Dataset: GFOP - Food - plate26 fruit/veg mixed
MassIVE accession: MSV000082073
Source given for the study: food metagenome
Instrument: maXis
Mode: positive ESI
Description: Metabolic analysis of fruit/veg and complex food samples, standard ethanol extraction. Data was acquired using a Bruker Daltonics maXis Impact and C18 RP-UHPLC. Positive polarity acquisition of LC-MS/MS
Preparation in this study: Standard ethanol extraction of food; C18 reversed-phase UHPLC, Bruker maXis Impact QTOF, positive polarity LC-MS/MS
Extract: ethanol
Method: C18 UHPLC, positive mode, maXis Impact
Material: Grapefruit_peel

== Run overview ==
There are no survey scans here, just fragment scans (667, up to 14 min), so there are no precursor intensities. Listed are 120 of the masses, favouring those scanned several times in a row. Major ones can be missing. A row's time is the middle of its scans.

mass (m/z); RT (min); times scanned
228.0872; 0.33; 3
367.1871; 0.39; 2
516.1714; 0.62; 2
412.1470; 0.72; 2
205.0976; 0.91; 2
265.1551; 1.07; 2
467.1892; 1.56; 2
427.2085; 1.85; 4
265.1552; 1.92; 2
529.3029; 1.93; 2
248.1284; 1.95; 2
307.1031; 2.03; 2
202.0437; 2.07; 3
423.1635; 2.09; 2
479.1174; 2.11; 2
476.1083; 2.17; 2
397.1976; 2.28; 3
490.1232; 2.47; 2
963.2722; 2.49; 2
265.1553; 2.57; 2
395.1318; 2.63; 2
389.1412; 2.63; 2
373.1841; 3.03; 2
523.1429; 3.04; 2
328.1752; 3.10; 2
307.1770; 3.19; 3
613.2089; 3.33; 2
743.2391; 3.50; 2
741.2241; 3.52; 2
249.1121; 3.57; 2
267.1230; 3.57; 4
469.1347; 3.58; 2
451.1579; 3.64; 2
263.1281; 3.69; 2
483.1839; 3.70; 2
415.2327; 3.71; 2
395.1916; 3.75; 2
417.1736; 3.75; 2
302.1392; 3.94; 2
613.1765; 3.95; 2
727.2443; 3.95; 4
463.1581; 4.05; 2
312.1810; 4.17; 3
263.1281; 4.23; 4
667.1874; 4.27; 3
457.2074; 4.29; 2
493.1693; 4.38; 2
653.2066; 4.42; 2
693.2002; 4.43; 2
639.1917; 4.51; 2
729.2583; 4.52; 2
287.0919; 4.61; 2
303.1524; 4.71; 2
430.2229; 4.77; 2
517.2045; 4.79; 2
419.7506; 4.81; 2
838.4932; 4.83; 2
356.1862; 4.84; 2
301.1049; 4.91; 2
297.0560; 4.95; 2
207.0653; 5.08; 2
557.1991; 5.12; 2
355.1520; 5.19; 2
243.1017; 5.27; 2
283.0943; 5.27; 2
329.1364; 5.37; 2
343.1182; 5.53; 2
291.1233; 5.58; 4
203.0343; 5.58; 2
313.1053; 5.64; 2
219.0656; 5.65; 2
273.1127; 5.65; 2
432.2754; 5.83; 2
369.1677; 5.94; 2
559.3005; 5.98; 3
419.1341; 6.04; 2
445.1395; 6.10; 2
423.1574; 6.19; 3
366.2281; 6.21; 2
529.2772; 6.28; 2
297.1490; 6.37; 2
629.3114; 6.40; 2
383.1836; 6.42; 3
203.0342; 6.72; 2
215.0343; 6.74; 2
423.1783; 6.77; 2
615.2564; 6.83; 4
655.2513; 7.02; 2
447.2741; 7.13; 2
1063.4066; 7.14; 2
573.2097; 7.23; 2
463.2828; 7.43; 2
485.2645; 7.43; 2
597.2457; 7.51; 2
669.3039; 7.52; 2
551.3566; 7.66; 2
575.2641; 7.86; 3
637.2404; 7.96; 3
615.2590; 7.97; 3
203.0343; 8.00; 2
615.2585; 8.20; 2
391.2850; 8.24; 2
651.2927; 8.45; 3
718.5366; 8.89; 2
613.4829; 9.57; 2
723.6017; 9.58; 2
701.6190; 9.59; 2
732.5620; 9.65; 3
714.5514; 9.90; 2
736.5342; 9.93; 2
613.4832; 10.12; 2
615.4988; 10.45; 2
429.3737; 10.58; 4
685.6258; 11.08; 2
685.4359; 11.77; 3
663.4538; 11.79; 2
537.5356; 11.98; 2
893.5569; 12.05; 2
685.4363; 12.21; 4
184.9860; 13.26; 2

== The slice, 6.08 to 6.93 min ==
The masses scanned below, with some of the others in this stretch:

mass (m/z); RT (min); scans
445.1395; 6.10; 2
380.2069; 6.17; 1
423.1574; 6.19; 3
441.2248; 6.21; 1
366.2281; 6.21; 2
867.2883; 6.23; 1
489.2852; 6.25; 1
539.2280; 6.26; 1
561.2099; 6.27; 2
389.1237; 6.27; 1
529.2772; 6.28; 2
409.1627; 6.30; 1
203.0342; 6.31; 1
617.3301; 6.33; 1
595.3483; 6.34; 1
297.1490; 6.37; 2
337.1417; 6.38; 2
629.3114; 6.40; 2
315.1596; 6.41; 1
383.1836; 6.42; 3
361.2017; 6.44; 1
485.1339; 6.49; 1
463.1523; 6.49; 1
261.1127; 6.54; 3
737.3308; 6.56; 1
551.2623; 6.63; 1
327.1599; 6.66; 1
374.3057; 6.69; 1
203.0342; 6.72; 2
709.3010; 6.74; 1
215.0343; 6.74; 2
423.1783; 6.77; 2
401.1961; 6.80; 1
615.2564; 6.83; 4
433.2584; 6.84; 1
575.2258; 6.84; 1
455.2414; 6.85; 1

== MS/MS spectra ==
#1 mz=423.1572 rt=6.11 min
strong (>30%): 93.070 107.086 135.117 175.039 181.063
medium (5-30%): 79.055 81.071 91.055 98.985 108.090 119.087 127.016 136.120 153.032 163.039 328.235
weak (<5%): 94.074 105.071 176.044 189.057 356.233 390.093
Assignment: Best ion formula, uncertain: C21H28O7P+.
Assigned peaks:
79.055 = C6H7+
91.055 = C7H7+
93.070 = C7H9+
98.985 = H4O4P+
107.086 = C8H11+
127.016 = C2H8O4P+
135.117 = C10H15+
153.032 = C4H10O4P+
163.039 = C9H7O3+
175.039 = C10H7O3+
181.063 = C6H14O4P+

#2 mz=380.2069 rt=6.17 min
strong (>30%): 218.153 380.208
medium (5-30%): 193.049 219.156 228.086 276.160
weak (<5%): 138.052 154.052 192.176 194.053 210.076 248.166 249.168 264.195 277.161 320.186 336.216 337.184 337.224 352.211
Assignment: Mass differences fit CO2 to 336.216, C5H8O4 to 248.166, C6H10O5 to 218.153. Formula: undetermined. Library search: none.

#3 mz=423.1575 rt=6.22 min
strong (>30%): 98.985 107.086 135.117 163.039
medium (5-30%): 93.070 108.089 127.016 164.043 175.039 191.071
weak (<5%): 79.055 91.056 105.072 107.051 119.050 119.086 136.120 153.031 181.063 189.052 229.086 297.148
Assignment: Best ion formula, uncertain: C21H28O7P+.
Assigned peaks:
93.070 = C7H9+
98.985 = H4O4P+
107.086 = C8H11+
127.016 = C2H8O4P+
135.117 = C10H15+
163.039 = C9H7O3+
175.039 = C10H7O3+
181.063 = C6H14O4P+
191.071 = C11H11O3+

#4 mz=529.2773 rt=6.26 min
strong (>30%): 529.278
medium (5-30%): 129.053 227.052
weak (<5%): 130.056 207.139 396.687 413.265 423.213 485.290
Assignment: Likely formula C28H42O8 ([M+Na]+, ion C28H42NaO8+).
Assigned peaks:
129.053 = C4H10NaO3+
207.139 = C13H19O2+
485.290 = C27H42NaO6+ (CO2 lost)
529.278 = C28H42NaO8+ (precursor)

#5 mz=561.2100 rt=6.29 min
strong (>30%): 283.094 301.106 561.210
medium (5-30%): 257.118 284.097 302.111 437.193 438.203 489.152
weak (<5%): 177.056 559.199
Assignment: Likely formula C30H34O9 ([M+Na]+, ion C30H34NaO9+).
Structure candidates for C30H34O9 [M+Na]+, most likely first:
COc1ccc2c(c1CC(O)C(C)(C)O)OC1(C=C2)OC(Cc2c(OC)ccc3ccc(=O)oc23)C(C)(C)O1 22%
COc1ccc2ccc(=O)oc2c1CC(OC(Cc1c(OC)ccc2ccc(=O)oc12)C(C)(C)O)C(C)(C)O (in silico) 7%
C=C(C(=O)OC1CC(=O)C(C2OC(=O)C(=C)C2CCC(C)=O)=C1C)C(C=C1C(=O)C=CC1(C)O)CCC(C)=O 6%
none of these 65%
Assigned peaks:
257.118 = C16H17O3+
283.094 = C15H16NaO4+
301.106 = C15H18NaO5+
489.152 = C26H26NaO8+ (C4H8O lost)
561.210 = C30H34NaO9+ (precursor)

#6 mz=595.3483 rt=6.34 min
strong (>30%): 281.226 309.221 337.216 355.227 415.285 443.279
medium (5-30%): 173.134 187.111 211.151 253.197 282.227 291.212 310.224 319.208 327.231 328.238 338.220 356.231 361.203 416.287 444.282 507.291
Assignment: Likely formula C32H50O10 ([M+H]+, ion C32H51O10+). Another ion of the same compound would help confirm this.
Assigned peaks:
187.111 = C13H15O+
281.226 = C21H29+
291.212 = C22H27+
309.221 = C22H29O+
355.227 = C23H31O3+
361.203 = C21H29O5+
415.285 = C26H39O4+ (C6H12O6 lost)
443.279 = C27H39O5+ (C5H12O5 lost)

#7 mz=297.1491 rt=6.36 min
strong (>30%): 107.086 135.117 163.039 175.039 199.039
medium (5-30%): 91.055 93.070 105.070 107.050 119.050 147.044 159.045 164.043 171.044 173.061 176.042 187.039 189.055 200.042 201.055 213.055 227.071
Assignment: Composition C19H21O3+; not identified further. Likely class: Prenol lipids.
Assigned peaks:
91.055 = C7H7+
93.070 = C7H9+
105.070 = C8H9+ (C11H12O3 lost)
107.050 = C7H7O+ (C12H14O2 lost)
107.086 = C8H11+ (C11H10O3 lost)
119.050 = C8H7O+ (C11H14O2 lost)
135.117 = C10H15+ (C9H6O3 lost)
147.044 = C9H7O2+ (C10H14O lost)
159.045 = C10H7O2+ (C9H14O lost)
163.039 = C9H7O3+ (C10H14 lost)
171.044 = C11H7O2+ (C8H14O lost)
173.061 = C11H9O2+ (C8H12O lost)
175.039 = C10H7O3+ (C9H14 lost)
187.039 = C11H7O3+ (C8H14 lost)
189.055 = C11H9O3+ (C8H12 lost)
199.039 = C12H7O3+ (C7H14 lost)
201.055 = C12H9O3+ (C7H12 lost)
213.055 = C13H9O3+ (C6H12 lost)
227.071 = C14H11O3+ (C5H10 lost)

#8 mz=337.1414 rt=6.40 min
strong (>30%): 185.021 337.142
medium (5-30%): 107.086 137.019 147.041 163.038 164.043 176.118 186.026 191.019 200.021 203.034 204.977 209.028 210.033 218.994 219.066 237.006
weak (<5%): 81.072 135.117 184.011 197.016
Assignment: Likely Anisocoumarin h, CC(C)=CC(O)CC(C)=CCOc1ccc2ccc(=O)oc2c1 or a close isomer (C19H22O4, [M+Na]+).
Assigned peaks:
107.086 = C8H11+
135.117 = C10H15+
185.021 = C9H6NaO3+ (C10H16O lost)
203.034 = C11H7O4+ (C8H15Na lost)
219.066 = C12H11O4+ (C7H11Na lost)
337.142 = C19H22NaO4+ (precursor)

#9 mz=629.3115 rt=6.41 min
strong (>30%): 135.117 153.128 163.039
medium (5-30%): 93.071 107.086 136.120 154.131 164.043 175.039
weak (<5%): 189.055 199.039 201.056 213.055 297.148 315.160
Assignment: Composition C38H45O8+; not identified further.
Assigned peaks:
93.071 = C7H9+
107.086 = C8H11+
135.117 = C10H15+
153.128 = C10H17O+
163.039 = C9H7O3+
175.039 = C10H7O3+
297.148 = C19H21O3+

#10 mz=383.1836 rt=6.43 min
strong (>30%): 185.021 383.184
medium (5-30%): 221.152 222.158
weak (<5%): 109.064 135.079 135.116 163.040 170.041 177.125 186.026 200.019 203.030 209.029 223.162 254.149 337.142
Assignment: Likely formula C21H28O5 ([M+Na]+, ion C21H28NaO5+).
Structure candidates for C21H28O5 [M+Na]+, most likely first:
7'-O-Ethylmarmi, CCOC(C)(C)C(O)CCC(C)=CCOc1ccc2ccc(=O)oc2c1 45%
CCOC(CCC(C)=CCOc1ccc2ccc(=O)oc2c1)C(C)(C)O (in silico) 3%
none of these 52%
Assigned peaks:
177.125 = C10H18NaO+
185.021 = C9H6NaO3+ (C12H22O2 lost)
221.152 = C12H22NaO2+ (C9H6O3 lost)
337.142 = C19H22NaO4+ (C2H6O lost)
383.184 = C21H28NaO5+ (precursor)

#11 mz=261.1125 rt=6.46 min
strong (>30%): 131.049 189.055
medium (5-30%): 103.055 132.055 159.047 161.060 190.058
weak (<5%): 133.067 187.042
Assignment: Likely formula C15H16O4 ([M+H]+, ion C15H17O4+). Likely class: Coumarins and derivatives.
Structure candidates, most likely first:
Meranzin, COc1ccc2ccc(=O)oc2c1CC(O)C(C)(C)O as [M+H-H2O]+ 13%
Isomeranzin, COc1ccc2ccc(=O)oc2c1CC(=O)C(C)C as [M+H]+ 9%
Meranzin, COc1ccc2ccc(=O)oc2c1CC1OC1(C)C as [M+H]+ 8%
none of these 70%
Assigned peaks:
103.055 = C8H7+ (C7H10O4 lost)
131.049 = C9H7O+ (C6H10O3 lost)
161.060 = C10H9O2+ (C5H8O2 lost)
189.055 = C11H9O3+ (C4H8O lost)

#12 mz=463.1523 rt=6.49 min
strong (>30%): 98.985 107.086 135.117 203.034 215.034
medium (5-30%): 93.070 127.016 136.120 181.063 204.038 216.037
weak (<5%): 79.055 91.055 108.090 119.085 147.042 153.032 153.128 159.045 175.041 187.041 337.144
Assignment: Small ions: 135.117 C10H15+, 107.086 C8H11+, 93.070 C7H9+. Formula: undetermined. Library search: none.

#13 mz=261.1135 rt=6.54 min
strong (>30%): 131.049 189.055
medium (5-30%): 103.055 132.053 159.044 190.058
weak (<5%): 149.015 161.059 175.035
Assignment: Likely formula C15H16O4 ([M+H]+, ion C15H17O4+). Likely class: Coumarins and derivatives.
Structure candidates, most likely first:
Meranzin, COc1ccc2ccc(=O)oc2c1CC(O)C(C)(C)O as [M+H-H2O]+ 13%
Isomeranzin, COc1ccc2ccc(=O)oc2c1CC(=O)C(C)C as [M+H]+ 9%
Meranzin, COc1ccc2ccc(=O)oc2c1CC1OC1(C)C as [M+H]+ 8%
none of these 70%
Assigned peaks:
103.055 = C8H7+ (C7H10O4 lost)
131.049 = C9H7O+ (C6H10O3 lost)
159.044 = C10H7O2+ (C5H10O2 lost)
189.055 = C11H9O3+ (C4H8O lost)

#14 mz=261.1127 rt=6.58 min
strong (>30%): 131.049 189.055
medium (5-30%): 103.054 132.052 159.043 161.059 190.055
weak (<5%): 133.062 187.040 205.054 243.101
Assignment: Likely formula C15H16O4 ([M+H]+, ion C15H17O4+). Likely class: Coumarins and derivatives.
Structure candidates, most likely first:
Meranzin, COc1ccc2ccc(=O)oc2c1CC(O)C(C)(C)O as [M+H-H2O]+ 13%
Isomeranzin, COc1ccc2ccc(=O)oc2c1CC(=O)C(C)C as [M+H]+ 9%
Meranzin, COc1ccc2ccc(=O)oc2c1CC1OC1(C)C as [M+H]+ 8%
none of these 70%
Assigned peaks:
103.054 = C8H7+ (C7H10O4 lost)
131.049 = C9H7O+ (C6H10O3 lost)
189.055 = C11H9O3+ (C4H8O lost)

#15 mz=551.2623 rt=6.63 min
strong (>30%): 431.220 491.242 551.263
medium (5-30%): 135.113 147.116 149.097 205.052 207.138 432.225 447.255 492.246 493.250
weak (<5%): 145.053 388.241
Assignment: Likely formula C30H40O8 ([M+Na]+, ion C30H40NaO8+).
Assigned peaks:
149.097 = C10H13O+
207.138 = C13H19O2+
431.220 = C26H32NaO4+ (C4H8O4 lost)
447.255 = C29H35O4+
491.242 = C28H36NaO6+ (C2H4O2 lost)
551.263 = C30H40NaO8+ (precursor)

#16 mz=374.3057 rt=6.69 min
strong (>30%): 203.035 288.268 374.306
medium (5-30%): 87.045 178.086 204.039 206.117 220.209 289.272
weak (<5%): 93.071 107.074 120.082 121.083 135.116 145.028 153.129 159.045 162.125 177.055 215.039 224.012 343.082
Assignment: Composition C24H40NO2+; not identified further. This scan alone may not settle the call.

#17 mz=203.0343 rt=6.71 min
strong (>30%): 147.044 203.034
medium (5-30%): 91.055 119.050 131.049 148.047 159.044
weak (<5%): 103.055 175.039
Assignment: Composition C11H7O4+; not identified further. Likely class: Coumarins and derivatives.
Assigned peaks:
119.050 = C8H7O+ (C3O3 lost)
131.049 = C9H7O+ (C2O3 lost)
147.044 = C9H7O2+ (C2O2 lost)
159.044 = C10H7O2+ (CO2 lost)
203.034 = C11H7O4+ (precursor)

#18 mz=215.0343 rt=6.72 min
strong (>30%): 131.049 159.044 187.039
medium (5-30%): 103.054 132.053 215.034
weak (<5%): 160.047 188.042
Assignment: Likely formula C12H6O4 ([M+H]+, ion C12H7O4+).
Structure candidates for C12H6O4 [M+H]+, most likely first:
pyrano[3,2-h]chromene-2,9-dione, O=c1ccc2ccc3ccc(=O)oc3c2o1 34%
7-oxofuro[3,2-g]chromene-2-carbaldehyde, O=Cc1cc2cc3ccc(=O)oc3cc2o1 9%
4,7-dihydroxyacenaphthylene-1,2-dione, O=C1C(=O)c2cc(O)cc3cc(O)cc1c23 8%
3-(5-oxofuran-2-ylidene)-1-benzofuran-2-one, O=C1C=CC(=C2C(=O)Oc3ccccc32)O1 7%
3,7-dimethylidenefuro[2,3-f][1]benzofuran-2,6-dione, C=C1C(=O)Oc2cc3c(cc21)OC(=O)C3=C 4%
none of these 38%
Assigned peaks:
131.049 = C9H7O+ (C3O3 lost)
159.044 = C10H7O2+ (C2O2 lost)
187.039 = C11H7O3+ (CO lost)
215.034 = C12H7O4+ (precursor)

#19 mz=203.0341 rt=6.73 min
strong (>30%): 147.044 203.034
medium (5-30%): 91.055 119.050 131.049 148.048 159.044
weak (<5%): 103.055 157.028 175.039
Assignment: Composition C11H7O4+; not identified further.
Assigned peaks:
119.050 = C8H7O+ (C3O3 lost)
131.049 = C9H7O+ (C2O3 lost)
147.044 = C9H7O2+ (C2O2 lost)
159.044 = C10H7O2+ (CO2 lost)
203.034 = C11H7O4+ (precursor)

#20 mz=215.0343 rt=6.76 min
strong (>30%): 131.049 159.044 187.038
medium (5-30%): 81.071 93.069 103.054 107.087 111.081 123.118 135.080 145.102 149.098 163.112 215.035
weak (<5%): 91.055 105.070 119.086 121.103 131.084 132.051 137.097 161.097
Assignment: Best ion formula, uncertain: C12H7O4+. This scan alone may not settle the call.
Assigned peaks:
131.049 = C9H7O+ (C3O3 lost)
159.044 = C10H7O2+ (C2O2 lost)
187.038 = C11H7O3+ (CO lost)
215.035 = C12H7O4+ (precursor)

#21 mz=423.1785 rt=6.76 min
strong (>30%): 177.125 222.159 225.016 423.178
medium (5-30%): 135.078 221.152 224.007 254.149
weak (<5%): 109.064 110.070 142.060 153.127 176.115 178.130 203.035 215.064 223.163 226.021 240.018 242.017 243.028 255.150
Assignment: Likely formula C23H28O6 ([M+Na]+, ion C23H28NaO6+). Likely class: Coumarins and derivatives.
Assigned peaks:
109.064 = C5H10NaO+
135.078 = C7H12NaO+
177.125 = C10H18NaO+
221.152 = C12H22NaO2+
225.016 = C11H6NaO4+ (C12H22O2 lost)
243.028 = C11H8NaO5+ (C12H20O lost)
423.178 = C23H28NaO6+ (precursor)

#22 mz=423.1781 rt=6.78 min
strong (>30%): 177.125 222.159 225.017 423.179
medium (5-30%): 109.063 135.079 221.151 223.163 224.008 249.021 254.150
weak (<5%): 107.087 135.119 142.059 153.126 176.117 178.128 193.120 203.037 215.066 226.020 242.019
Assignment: Likely formula C23H28O6 ([M+Na]+, ion C23H28NaO6+). Likely class: Coumarins and derivatives.
Assigned peaks:
109.063 = C5H10NaO+
135.079 = C7H12NaO+
153.126 = C8H18NaO+
177.125 = C10H18NaO+
193.120 = C10H18NaO2+
221.151 = C12H22NaO2+
225.017 = C11H6NaO4+ (C12H22O2 lost)
423.179 = C23H28NaO6+ (precursor)

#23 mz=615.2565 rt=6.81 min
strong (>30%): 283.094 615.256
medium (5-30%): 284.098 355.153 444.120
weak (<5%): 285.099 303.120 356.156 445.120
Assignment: Likely formula C34H40O9 ([M+Na]+, ion C34H40NaO9+). This scan alone may not settle the call.
Assigned peaks:
283.094 = C15H16NaO4+
303.120 = C15H20NaO5+
355.153 = C19H24NaO5+
615.256 = C34H40NaO9+ (precursor)

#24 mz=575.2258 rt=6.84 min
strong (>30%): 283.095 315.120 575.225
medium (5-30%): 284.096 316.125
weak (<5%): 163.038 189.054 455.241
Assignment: Best ion formula, uncertain: C31H36NaO9+.
Assigned peaks:
283.095 = C15H16NaO4+
315.120 = C16H20NaO5+
575.225 = C31H36NaO9+ (precursor)

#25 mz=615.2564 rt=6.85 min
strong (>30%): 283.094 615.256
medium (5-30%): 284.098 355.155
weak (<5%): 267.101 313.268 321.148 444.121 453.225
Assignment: Likely formula C34H40O9 ([M+Na]+, ion C34H40NaO9+). This scan alone may not settle the call.
Assigned peaks:
283.094 = C15H16NaO4+
355.155 = C21H23O5+
615.256 = C34H40NaO9+ (precursor)

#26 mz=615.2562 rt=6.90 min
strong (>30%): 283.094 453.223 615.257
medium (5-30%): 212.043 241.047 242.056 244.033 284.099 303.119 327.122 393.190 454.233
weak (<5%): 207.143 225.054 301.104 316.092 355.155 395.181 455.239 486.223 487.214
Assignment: Likely formula C34H40O9 ([M+Na]+, ion C34H40NaO9+).
Assigned peaks:
241.047 = C12H10NaO4+
242.056 = C12H11NaO4+•
283.094 = C15H16NaO4+
327.122 = C17H20NaO5+
355.155 = C21H23O5+
393.190 = C19H30NaO7+
395.181 = C31H23+
454.233 = C25H35NaO6+•
615.257 = C34H40NaO9+ (precursor)

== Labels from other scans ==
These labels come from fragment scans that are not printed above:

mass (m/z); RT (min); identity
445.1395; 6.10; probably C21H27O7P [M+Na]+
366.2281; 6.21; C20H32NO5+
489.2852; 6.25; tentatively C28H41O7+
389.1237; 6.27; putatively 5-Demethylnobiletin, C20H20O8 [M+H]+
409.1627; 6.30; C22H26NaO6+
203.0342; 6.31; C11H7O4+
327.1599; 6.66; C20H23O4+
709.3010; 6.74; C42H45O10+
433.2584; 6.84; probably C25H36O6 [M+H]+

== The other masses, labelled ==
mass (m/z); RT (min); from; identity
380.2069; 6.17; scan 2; no label
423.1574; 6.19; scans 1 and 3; tentatively C21H28O7P+
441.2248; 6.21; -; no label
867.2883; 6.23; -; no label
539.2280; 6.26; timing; probably [M+H]+ of the molecule that gives 561.2099 (C30H34O9)
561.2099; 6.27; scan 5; probably C30H34O9 [M+Na]+
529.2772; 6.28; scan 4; probably C28H42O8 [M+Na]+
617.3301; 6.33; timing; probably [M+Na]+ of the molecule that gives 595.3483 (C32H50O10)
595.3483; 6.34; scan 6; probably C32H50O10 [M+H]+
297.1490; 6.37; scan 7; C19H21O3+
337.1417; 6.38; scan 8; likely Anisocoumarin h or an isomer, C19H22O4 [M+Na]+
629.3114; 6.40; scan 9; C38H45O8+
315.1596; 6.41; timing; probably [M+H]+ of the molecule that gives 337.1417 (likely Anisocoumarin h or an isomer)
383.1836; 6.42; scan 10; probably C21H28O5 [M+Na]+
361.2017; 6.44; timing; probably [M+H]+ of the molecule that gives 383.1836 (C21H28O5)
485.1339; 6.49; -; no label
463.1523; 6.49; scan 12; no label
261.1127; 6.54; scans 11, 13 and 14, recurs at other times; probably C15H16O4 [M+H]+ (perhaps background, or a peak's tail)
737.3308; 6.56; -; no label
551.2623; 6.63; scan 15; probably C30H40O8 [M+Na]+
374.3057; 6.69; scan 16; probably C24H40NO2+
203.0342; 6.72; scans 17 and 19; C11H7O4+
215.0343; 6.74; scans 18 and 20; probably C12H6O4 [M+H]+
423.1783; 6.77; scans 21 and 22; probably C23H28O6 [M+Na]+
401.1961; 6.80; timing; probably [M+H]+ of the molecule that gives 423.1783 (C23H28O6)
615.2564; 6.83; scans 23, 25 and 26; probably C34H40O9 [M+Na]+
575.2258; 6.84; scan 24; tentatively C31H36NaO9+
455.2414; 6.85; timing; probably [M+Na]+ of the molecule that gives 433.2584 (C25H36O6)

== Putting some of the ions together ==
- At 6.27 min, 2 masses probably come from one molecule, C30H34O9: 561.2099 [M+Na]+ and 539.2280 [M+H]+.
- At 6.34 min, 2 masses probably come from one molecule, C32H50O10: 595.3483 [M+H]+ and 617.3301 [M+Na]+.
- At 6.38 min, 2 masses probably come from one molecule, likely Anisocoumarin h or an isomer (C19H22O4): 337.1417 [M+Na]+ and 315.1596 [M+H]+.
- At 6.42 min, 2 masses probably come from one molecule, C21H28O5: 383.1836 [M+Na]+ and 361.2017 [M+H]+.
- At 6.77 min, 2 masses probably come from one molecule, C23H28O6: 423.1783 [M+Na]+ and 401.1961 [M+H]+.
- At 6.84 min, 2 masses probably come from one molecule, C25H36O6: 433.2584 [M+H]+ and 455.2414 [M+Na]+.